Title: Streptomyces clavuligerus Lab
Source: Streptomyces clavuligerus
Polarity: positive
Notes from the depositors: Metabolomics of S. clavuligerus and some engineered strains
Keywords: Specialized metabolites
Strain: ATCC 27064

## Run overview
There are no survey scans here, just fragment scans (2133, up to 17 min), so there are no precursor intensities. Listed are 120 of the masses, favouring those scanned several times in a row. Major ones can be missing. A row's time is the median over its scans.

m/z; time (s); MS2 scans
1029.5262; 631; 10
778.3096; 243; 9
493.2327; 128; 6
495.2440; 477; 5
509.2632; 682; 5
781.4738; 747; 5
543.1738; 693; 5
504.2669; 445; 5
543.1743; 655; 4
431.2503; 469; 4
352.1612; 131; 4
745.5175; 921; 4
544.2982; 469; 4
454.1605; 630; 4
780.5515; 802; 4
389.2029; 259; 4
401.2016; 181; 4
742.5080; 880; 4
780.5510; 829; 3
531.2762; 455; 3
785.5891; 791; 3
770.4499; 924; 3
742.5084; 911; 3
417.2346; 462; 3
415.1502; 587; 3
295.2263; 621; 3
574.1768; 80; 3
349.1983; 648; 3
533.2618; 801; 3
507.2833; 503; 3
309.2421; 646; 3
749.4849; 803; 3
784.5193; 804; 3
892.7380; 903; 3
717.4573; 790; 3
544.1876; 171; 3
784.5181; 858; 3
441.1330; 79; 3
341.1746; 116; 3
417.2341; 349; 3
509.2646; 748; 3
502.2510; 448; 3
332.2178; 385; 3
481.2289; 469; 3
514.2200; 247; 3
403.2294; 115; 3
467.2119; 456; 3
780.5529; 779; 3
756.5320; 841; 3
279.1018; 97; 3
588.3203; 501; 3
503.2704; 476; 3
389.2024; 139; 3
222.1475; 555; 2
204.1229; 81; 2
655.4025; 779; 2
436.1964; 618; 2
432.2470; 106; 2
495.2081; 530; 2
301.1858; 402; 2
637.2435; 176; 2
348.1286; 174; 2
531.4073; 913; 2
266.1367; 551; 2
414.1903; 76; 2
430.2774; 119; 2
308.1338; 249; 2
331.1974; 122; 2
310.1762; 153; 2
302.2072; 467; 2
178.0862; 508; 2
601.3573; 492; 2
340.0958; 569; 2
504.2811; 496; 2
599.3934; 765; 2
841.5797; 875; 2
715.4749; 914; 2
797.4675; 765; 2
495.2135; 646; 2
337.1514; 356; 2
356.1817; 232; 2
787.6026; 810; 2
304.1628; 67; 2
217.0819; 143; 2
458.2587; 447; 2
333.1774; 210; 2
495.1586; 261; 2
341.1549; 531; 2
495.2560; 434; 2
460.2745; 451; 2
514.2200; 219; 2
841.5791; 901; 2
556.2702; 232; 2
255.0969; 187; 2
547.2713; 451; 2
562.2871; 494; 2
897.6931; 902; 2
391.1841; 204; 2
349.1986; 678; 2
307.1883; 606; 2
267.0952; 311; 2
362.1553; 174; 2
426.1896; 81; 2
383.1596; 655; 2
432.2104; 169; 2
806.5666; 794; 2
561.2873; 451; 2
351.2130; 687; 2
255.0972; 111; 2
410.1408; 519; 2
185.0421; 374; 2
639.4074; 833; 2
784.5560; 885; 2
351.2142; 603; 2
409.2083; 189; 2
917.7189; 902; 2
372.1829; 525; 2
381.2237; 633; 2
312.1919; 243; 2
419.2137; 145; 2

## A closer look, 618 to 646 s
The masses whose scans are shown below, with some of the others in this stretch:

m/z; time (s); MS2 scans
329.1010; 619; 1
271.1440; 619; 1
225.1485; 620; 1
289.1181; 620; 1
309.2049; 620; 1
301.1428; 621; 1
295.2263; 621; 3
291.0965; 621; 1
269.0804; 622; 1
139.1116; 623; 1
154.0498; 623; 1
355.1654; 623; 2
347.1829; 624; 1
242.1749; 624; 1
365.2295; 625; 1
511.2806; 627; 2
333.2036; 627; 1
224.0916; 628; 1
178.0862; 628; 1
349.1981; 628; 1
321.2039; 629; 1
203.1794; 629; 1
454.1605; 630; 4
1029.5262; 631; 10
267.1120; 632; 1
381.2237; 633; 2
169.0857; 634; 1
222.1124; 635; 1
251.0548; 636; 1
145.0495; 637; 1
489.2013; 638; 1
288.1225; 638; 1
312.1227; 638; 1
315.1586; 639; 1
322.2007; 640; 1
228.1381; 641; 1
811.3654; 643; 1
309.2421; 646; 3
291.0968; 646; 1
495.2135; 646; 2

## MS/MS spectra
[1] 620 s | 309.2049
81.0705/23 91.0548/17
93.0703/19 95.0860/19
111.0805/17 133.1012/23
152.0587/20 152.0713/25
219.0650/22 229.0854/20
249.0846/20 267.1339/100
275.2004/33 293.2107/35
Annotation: Low-mass fragments fit 133.1012 C10H13+, 111.0805 C7H11O+, 95.0860 C7H11+, 93.0703 C7H9+, 91.0548 C7H7+, 81.0705 C6H9+. Commonly read as 91.0548 (benzyl or tropylium), though other structures fit.

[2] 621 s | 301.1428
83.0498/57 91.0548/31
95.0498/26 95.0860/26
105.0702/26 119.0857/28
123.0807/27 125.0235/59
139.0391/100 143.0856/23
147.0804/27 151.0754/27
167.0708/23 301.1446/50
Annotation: Formula only (level 4): ion C18H21O4+; adduct uncertain.
Assigned peaks: 83.0498 C5H7O+; 91.0548 C7H7+; 95.0498 C6H7O+; 95.0860 C7H11+; 105.0702 C8H9+; 119.0857 C9H11+; 123.0807 C8H11O+; 125.0235 C6H5O3+; 139.0391 C7H7O3+; 143.0856 C11H11+; 147.0804 C10H11O+; 151.0754 C9H11O2+; 167.0708 C9H11O3+; 301.1446 C18H21O4+ precursor

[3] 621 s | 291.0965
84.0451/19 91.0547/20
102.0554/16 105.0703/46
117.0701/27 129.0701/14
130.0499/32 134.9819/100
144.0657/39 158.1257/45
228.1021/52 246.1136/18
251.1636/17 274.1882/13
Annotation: Low-mass fragments fit 144.0657 C6H10NO3+, 130.0499 C5H8NO3+, 129.0701 C10H9+, 117.0701 C9H9+, 105.0703 C8H9+, 102.0554 C4H8NO2+, 91.0547 C7H7+. Commonly read as 91.0547 (benzyl or tropylium), though other structures fit.

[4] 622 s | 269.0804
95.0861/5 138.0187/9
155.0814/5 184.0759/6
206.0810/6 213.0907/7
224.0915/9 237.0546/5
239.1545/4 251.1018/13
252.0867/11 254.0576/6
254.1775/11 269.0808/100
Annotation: Likely calcium adduct ion: CaC10H17N2O4+. Confidence 0.55.

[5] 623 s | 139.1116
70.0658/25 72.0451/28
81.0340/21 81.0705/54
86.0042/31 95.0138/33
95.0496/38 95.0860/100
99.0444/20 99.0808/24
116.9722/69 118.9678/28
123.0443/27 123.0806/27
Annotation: Low-mass fragments fit 123.0806 C8H11O+, 99.0808 C6H11O+, 95.0860 C7H11+, 95.0496 C6H7O+, 81.0705 C6H9+, 81.0340 C5H5O+.

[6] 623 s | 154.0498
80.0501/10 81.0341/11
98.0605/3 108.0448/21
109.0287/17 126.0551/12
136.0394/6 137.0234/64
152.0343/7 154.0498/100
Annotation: Likely formula C7H7NO3 ([M+H]+, ion C7H8NO3+). Confidence 0.76.
Assigned peaks: 80.0501 C5H6N+ (C2H2O3 lost); 81.0341 C5H5O+ (C2H3NO2 lost); 98.0605 C5H8NO+ (C2O2 lost); 108.0448 C6H6NO+ (CH2O2 lost); 109.0287 C6H5O2+ (CH3NO lost); 126.0551 C6H8NO2+ (CO lost); 136.0394 C7H6NO2+ (H2O lost); 137.0234 C7H5O3+ (NH3 lost); 154.0498 C7H8NO3+ precursor

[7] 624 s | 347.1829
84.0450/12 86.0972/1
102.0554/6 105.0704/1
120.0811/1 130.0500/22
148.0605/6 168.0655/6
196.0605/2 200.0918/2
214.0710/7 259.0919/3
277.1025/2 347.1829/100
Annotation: Low-mass fragments fit 168.0655 C8H10NO3+, 148.0605 C5H10NO4+, 130.0500 C5H8NO3+, 120.0811 C8H10N+, 105.0704 C8H9+, 102.0554 C4H8NO2+, 84.0450 C4H6NO+. Commonly read as 84.0450 (glutamate or glutamine fragment), though other structures fit.

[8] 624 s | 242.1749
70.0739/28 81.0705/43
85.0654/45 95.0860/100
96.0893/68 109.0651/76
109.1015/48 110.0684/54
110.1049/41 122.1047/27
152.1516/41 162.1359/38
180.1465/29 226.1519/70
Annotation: Likely formula C13H20O3 ([M+NH4]+, ion C13H24NO3+). Some main peaks are unassigned, so the spectrum may be mixed.

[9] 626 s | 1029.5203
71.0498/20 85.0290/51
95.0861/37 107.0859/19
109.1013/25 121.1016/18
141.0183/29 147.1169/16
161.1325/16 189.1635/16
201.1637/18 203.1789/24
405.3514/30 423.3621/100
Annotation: Low-mass fragments fit 161.1325 C12H17+, 147.1169 C11H15+, 141.0183 C6H5O4+, 121.1016 C9H13+, 109.1013 C8H13+, 107.0859 C8H11+, 95.0861 C7H11+, 85.0290 C4H5O2+.

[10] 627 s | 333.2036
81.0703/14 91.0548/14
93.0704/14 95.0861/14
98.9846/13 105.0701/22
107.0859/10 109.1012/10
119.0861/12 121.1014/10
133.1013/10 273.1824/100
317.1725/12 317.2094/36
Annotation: Ion formula probably C18H30NaO4+. This ion alone may not settle the call. Confidence 0.86.
Assigned peaks: 81.0703 C6H9+; 91.0548 C7H7+; 93.0704 C7H9+; 95.0861 C7H11+; 105.0701 C8H9+; 107.0859 C8H11+; 109.1012 C8H13+; 119.0861 C9H11+; 121.1014 C9H13+; 133.1013 C10H13+; 273.1824 C16H26NaO2+ (C2H4O2 lost); 317.1725 C17H26NaO4+ (CH4 lost)

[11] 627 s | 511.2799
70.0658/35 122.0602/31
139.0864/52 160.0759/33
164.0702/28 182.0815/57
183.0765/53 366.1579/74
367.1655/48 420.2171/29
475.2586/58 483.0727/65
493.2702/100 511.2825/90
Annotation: Likely formula C29H38N2O6 ([M+H]+, ion C29H39N2O6+). Confidence 0.95.
Assigned peaks: 70.0658 C4H8N+; 122.0602 C7H8NO+; 139.0864 C7H11N2O+; 160.0759 C10H10NO+; 164.0702 C9H10NO2+; 182.0815 C9H12NO3+; 183.0765 C8H11N2O3+; 366.1579 C21H22N2O4+•; 367.1655 C21H23N2O4+; 420.2171 C26H30NO4+ (C3H9NO2 lost); 493.2702 C29H37N2O5+ (H2O lost); 511.2825 C29H39N2O6+ precursor

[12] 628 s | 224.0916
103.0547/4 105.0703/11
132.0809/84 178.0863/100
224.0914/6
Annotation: Tentatively 2-(carboxymethylamino)-3-phenylpropanoic acid, O=C(O)CNC(Cc1ccccc1)C(=O)O (C11H13NO4, [M+H]+). Confidence 0.52. Likely class: Carboxylic acids and derivatives.
Assigned peaks: 103.0547 C8H7+; 105.0703 C8H9+; 132.0809 C9H10N+ (C2H4O4 lost); 178.0863 C10H12NO2+ (CH2O2 lost); 224.0914 C11H14NO4+ precursor
Possible structures for C11H13NO4 [M+H]+ (probability): 2-(carboxymethylamino)-3-phenylpropanoic acid, O=C(O)CNC(Cc1ccccc1)C(=O)O 52%; not listed 48%

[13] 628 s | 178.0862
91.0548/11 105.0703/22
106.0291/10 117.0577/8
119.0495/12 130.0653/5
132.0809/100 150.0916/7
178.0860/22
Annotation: Composition C10H12NO2+; not identified further. Confidence 1.00.
Assigned peaks: 91.0548 C7H7+ (C3H5NO2 lost); 105.0703 C8H9+ (C2H3NO2 lost); 106.0291 C6H4NO+ (C4H8O lost); 119.0495 C8H7O+ (C2H5NO lost); 130.0653 C9H8N+ (CH4O2 lost); 132.0809 C9H10N+ (CH2O2 lost); 150.0916 C9H12NO+ (CO lost); 178.0860 C10H12NO2+ precursor

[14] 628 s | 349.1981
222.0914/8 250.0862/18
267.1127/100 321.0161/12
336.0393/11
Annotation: No annotation.

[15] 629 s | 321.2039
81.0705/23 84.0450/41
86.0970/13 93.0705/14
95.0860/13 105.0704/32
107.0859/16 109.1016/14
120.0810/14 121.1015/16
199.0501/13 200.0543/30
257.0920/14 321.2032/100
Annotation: Low-mass fragments fit 121.1015 C9H13+, 120.0810 C8H10N+, 109.1016 C8H13+, 107.0859 C8H11+, 105.0704 C8H9+, 95.0860 C7H11+, 93.0705 C7H9+, 86.0970 C5H12N+, 84.0450 C4H6NO+, 81.0705 C6H9+. Commonly read as 120.0810 (phenylalanine immonium), 86.0970 (leucine or isoleucine immonium), 84.0450 (glutamate or glutamine fragment), though other structures fit.

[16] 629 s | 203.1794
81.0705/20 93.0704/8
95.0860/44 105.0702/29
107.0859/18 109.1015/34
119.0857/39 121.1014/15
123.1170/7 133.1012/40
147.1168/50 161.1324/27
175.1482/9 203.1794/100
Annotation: Composition C15H23+; not identified further. Possibly formed in the source. Confidence 1.00.
Assigned peaks: 81.0705 C6H9+; 93.0704 C7H9+; 95.0860 C7H11+; 105.0702 C8H9+ (C7H14 lost); 107.0859 C8H11+ (C7H12 lost); 109.1015 C8H13+ (C7H10 lost); 119.0857 C9H11+ (C6H12 lost); 121.1014 C9H13+ (C6H10 lost); 123.1170 C9H15+ (C6H8 lost); 133.1012 C10H13+ (C5H10 lost); 147.1168 C11H15+ (C4H8 lost); 161.1324 C12H17+ (C3H6 lost); 175.1482 C13H19+ (C2H4 lost); 203.1794 C15H23+ precursor

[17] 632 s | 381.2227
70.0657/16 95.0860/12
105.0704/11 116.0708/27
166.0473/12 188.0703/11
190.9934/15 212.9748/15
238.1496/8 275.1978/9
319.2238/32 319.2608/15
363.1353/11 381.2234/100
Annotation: Formula candidates: C16H33N2O8+, score 0.49. Low-mass fragments fit 116.0708 C5H10NO2+, 105.0704 C8H9+, 95.0860 C7H11+, 70.0657 C4H8N+. Commonly read as 70.0657 (proline immonium), though other structures fit.

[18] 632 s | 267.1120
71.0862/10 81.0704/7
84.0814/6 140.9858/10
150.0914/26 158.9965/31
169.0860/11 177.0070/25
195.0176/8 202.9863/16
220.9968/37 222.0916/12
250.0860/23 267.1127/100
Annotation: Mass differences fit NH3 to 250.0860, CH3NO to 222.0916. Low-mass fragments fit 150.0914 C9H12NO+, 84.0814 C5H10N+, 81.0704 C6H9+. Commonly read as 84.0814 (lysine or pipecolate immonium), though other structures fit.

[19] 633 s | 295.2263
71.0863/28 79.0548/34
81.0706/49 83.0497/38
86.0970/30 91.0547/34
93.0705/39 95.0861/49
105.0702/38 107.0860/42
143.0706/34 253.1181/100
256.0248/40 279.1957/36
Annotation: Low-mass fragments fit 143.0706 C7H11O3+, 107.0860 C8H11+, 105.0702 C8H9+, 95.0861 C7H11+, 93.0705 C7H9+, 91.0547 C7H7+, 86.0970 C5H12N+, 83.0497 C5H7O+, 79.0548 C6H7+. Commonly read as 91.0547 (benzyl or tropylium), 86.0970 (leucine or isoleucine immonium), though other structures fit.

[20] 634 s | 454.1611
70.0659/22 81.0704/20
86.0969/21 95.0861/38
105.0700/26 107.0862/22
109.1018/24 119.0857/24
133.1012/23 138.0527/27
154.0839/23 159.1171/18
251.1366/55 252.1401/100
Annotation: Likely formula C18H29N3O7S ([M+Na]+, ion C18H29N3NaO7S+). This scan alone may not settle the call. Confidence 0.71.
Assigned peaks: 70.0659 C4H8N+; 81.0704 C6H9+; 86.0969 C5H12N+; 95.0861 C7H11+; 105.0700 C8H9+; 107.0862 C8H11+; 109.1018 C8H13+; 119.0857 C9H11+; 133.1012 C10H13+; 138.0527 C5H9NNaO2+; 154.0839 C6H13NNaO2+; 159.1171 C12H15+; 251.1366 C11H20N2NaO3+; 252.1401 C12H23NNaOS+

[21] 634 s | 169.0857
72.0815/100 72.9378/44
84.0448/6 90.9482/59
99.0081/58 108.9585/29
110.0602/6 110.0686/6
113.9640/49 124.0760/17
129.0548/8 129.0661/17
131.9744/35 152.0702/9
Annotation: Ion formula probably C9H13O3+. The call may need more than this one scan. Some main peaks are unassigned, so the spectrum may be mixed.

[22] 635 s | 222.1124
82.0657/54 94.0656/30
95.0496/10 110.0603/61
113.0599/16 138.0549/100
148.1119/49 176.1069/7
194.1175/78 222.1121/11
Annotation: Likely formula C12H15NO3 ([M+H]+, ion C12H16NO3+). Confidence 0.80.
Assigned peaks: 82.0657 C5H8N+; 94.0656 C6H8N+; 95.0496 C6H7O+; 110.0603 C6H8NO+; 113.0599 C6H9O2+; 138.0549 C7H8NO2+ (C5H8O lost); 148.1119 C10H14N+ (C2H2O3 lost); 176.1069 C11H14NO+ (CH2O2 lost); 194.1175 C11H16NO2+ (CO lost); 222.1121 C12H16NO3+ precursor
Possible structures for C12H15NO3 [M+H]+ (probability): CCC(C)C1C(=O)OCc2ccc(C=O)n21 42%; Cc1ccc(C=O)n1C1C(=O)OC(C)C1C (in silico) 3%; not listed 55%

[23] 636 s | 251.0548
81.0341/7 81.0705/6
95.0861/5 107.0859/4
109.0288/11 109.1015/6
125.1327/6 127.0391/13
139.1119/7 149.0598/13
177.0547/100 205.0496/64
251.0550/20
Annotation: Likely formula C12H10O6 ([M+H]+, ion C12H11O6+). Confidence 0.84.
Assigned peaks: 81.0341 C5H5O+; 109.0288 C6H5O2+; 127.0391 C6H7O3+; 149.0598 C9H9O2+; 177.0547 C10H9O3+ (C2H2O3 lost); 205.0496 C11H9O4+ (CH2O2 lost); 251.0550 C12H11O6+ precursor
Possible structures for C12H10O6 [M+H]+ (probability): (8-hydroxy-6-methoxy-1-oxoisochromen-3-yl)methyl formate, COc1cc(O)c2c(=O)oc(COC=O)cc2c1 15%; 7-ethyl-3,5,6,8-tetrahydroxynaphthalene-1,2-dione, CCc1c(O)c(O)c2c(c1O)C(=O)C(=O)C(O)=C2 6%; 2-(8-hydroxy-6-methoxy-1-oxo-1H-isochromen-3-yl)acetic acid, COc1cc(O)c2c(=O)oc(CC(=O)O)cc2c1 4%; not listed 75%

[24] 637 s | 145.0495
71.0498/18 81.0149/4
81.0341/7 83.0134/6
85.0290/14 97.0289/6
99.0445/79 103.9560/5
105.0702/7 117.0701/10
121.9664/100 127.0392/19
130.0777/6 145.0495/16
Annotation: Composition C6H9O4+; not identified further. Confidence 1.00.
Assigned peaks: 71.0498 C4H7O+ (C2H2O3 lost); 81.0341 C5H5O+ (CH2O2 + H2O lost); 83.0134 C4H3O2+ (C2H6O2 lost); 85.0290 C4H5O2+ (C2H4O2 lost); 97.0289 C5H5O2+ (CH4O2 lost); 99.0445 C5H7O2+ (CH2O2 lost); 127.0392 C6H7O3+ (H2O lost); 145.0495 C6H9O4+ precursor

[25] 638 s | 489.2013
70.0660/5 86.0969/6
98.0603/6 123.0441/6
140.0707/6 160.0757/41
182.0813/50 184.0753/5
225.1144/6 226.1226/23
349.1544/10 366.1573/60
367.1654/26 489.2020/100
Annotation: Formula candidates: C20H33N4O8S+, score 0.12. Low-mass fragments fit 160.0757 C10H10NO+, 140.0707 C7H10NO2+, 123.0441 C7H7O2+, 98.0603 C5H8NO+, 86.0969 C5H12N+.

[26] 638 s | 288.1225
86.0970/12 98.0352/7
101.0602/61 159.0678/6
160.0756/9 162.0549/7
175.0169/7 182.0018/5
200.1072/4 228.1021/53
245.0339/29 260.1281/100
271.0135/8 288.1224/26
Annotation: Composition C16H18NO4+; not identified further. Confidence 0.99.
Assigned peaks: 86.0970 C5H12N+; 101.0602 C5H9O2+; 160.0756 C10H10NO+; 162.0549 C9H8NO2+; 200.1072 C13H14NO+ (C3H4O3 lost); 228.1021 C14H14NO2+ (C2H4O2 lost); 260.1281 C15H18NO3+ (CO lost); 288.1224 C16H18NO4+ precursor

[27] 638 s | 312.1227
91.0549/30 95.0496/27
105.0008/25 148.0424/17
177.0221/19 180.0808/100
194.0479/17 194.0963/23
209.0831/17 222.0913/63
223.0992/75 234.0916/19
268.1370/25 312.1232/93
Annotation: Composition C18H18NO4+; not identified further. Confidence 1.00.
Assigned peaks: 91.0549 C7H7+; 95.0496 C6H7O+; 180.0808 C13H10N+; 194.0963 C14H12N+; 209.0831 C14H11NO+•; 222.0913 C15H12NO+ (C3H6O3 lost); 223.0992 C15H13NO+•; 234.0916 C16H12NO+ (C2H6O3 lost); 312.1232 C18H18NO4+ precursor

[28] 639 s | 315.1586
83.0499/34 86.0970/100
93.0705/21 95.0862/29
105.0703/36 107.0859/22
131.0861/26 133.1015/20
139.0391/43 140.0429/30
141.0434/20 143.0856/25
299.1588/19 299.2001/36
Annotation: Low-mass fragments fit 143.0856 C11H11+, 139.0391 C7H7O3+, 133.1015 C10H13+, 131.0861 C10H11+, 107.0859 C8H11+, 105.0703 C8H9+, 95.0862 C7H11+, 93.0705 C7H9+, 86.0970 C5H12N+. Commonly read as 86.0970 (leucine or isoleucine immonium), though other structures fit.

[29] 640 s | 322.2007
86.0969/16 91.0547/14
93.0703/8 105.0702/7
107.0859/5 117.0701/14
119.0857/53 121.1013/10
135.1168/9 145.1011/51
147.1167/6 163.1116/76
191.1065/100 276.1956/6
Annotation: Likely CFA-L-isoleucine, CCC1C=C(C(=O)NC(C(=O)O)C(C)CC)C2CCC(=O)C2C1 or a close isomer (C18H27NO4, [M+H]+). Confidence 0.89. Likely class: Carboxylic acids and derivatives.
Assigned peaks: 86.0969 C5H12N+; 91.0547 C7H7+; 93.0703 C7H9+; 105.0702 C8H9+; 107.0859 C8H11+; 117.0701 C9H9+; 119.0857 C9H11+; 121.1013 C9H13+; 135.1168 C10H15+; 145.1011 C11H13+; 147.1167 C11H15+; 163.1116 C11H15O+; 191.1065 C12H15O2+; 276.1956 C17H26NO2+ (CH2O2 lost)

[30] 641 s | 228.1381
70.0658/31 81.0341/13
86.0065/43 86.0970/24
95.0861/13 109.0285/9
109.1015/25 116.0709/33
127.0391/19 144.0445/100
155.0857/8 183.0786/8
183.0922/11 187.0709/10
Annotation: Composition C15H18NO+; not identified further. Confidence 0.93.
Assigned peaks: 70.0658 C4H8N+; 81.0341 C5H5O+; 86.0970 C5H12N+; 95.0861 C7H11+; 109.1015 C8H13+; 144.0445 C9H6NO+ (C6H12 lost); 155.0857 C12H11+ (C3H7NO lost)

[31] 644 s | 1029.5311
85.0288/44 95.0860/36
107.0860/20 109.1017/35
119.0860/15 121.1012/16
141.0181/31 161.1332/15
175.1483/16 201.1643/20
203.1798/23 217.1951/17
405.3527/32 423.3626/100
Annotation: Likely Pisumsaponin I, CC1OC(OC2C(OC3C(OC4CCC5(C)C(CCC6(C)C5CC=C5C7CC(C)(C)CC(OC(=O)CC(=O)O)C7(C)CCC56C)C4(C)CO)OC(C(=O)O)C(O)C3O)OC(CO)C(O)C2O)C(O)C(O)C1O or a close isomer (C51H80O21, [M+H]+). Confidence 0.74.
Assigned peaks: 85.0288 C4H5O2+; 95.0860 C7H11+; 107.0860 C8H11+; 109.1017 C8H13+; 119.0860 C9H11+; 121.1012 C9H13+; 141.0181 C6H5O4+; 161.1332 C12H17+; 175.1483 C13H19+; 201.1643 C15H21+; 203.1798 C15H23+; 217.1951 C16H25+; 405.3527 C30H45+; 423.3626 C30H47O+
Possible structures for C51H80O21 [M+H]+ (probability): Pisumsaponin I, CC1OC(OC2C(OC3C(OC4CCC5(C)C(CCC6(C)C5CC=C5C7CC(C)(C)CC(OC(=O)CC(=O)O)C7(C)CCC56C)C4(C)CO)OC(C(=O)O)C(O)C3O)OC(CO)C(O)C2O)C(O)C(O)C1O 10%; not listed 90%

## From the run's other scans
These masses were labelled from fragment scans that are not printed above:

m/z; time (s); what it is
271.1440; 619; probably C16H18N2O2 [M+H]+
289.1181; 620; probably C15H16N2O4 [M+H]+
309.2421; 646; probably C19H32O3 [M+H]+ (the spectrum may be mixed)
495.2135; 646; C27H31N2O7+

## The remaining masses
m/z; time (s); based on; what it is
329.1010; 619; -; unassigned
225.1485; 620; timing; probably [M+H]+ of the molecule that gives 242.1749 (C13H20O3)
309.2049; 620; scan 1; unassigned
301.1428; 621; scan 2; C18H21O4+
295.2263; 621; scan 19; unassigned
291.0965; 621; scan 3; unassigned
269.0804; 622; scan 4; probably a calcium adduct ion
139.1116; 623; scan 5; unassigned
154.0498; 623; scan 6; probably C7H7NO3 [M+H]+
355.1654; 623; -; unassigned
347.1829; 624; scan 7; unassigned
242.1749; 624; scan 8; probably C13H20O3 [M+NH4]+ (the spectrum may be mixed)
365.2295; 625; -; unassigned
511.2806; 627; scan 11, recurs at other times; probably C29H38N2O6 [M+H]+ (perhaps background, or a peak's tail)
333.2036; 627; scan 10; tentatively C18H30NaO4+
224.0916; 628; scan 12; tentatively 2-(carboxymethylamino)-3-phenylpropanoic acid, C11H13NO4 [M+H]+
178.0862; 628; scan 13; C10H12NO2+
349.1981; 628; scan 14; unassigned
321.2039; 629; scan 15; unassigned
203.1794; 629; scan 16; C15H23+
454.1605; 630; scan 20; probably C18H29N3O7S [M+Na]+
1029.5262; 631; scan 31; likely Pisumsaponin I or an isomer, C51H80O21 [M+H]+
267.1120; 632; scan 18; unassigned
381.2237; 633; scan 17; unassigned
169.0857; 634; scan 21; tentatively C9H13O3+ (the spectrum may be mixed)
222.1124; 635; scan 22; probably C12H15NO3 [M+H]+
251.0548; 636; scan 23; probably C12H10O6 [M+H]+
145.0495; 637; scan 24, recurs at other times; C6H9O4+ (perhaps background, or a peak's tail)
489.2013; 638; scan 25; unassigned
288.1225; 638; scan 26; C16H18NO4+
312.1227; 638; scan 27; C18H18NO4+
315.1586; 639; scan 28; unassigned
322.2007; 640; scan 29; likely CFA-L-isoleucine or an isomer, C18H27NO4 [M+H]+
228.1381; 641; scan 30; C15H18NO+
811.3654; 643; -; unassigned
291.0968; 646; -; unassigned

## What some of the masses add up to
- At 624 s, 2 masses probably come from one molecule, C13H20O3: 242.1749 [M+NH4]+ and 225.1485 [M+H]+.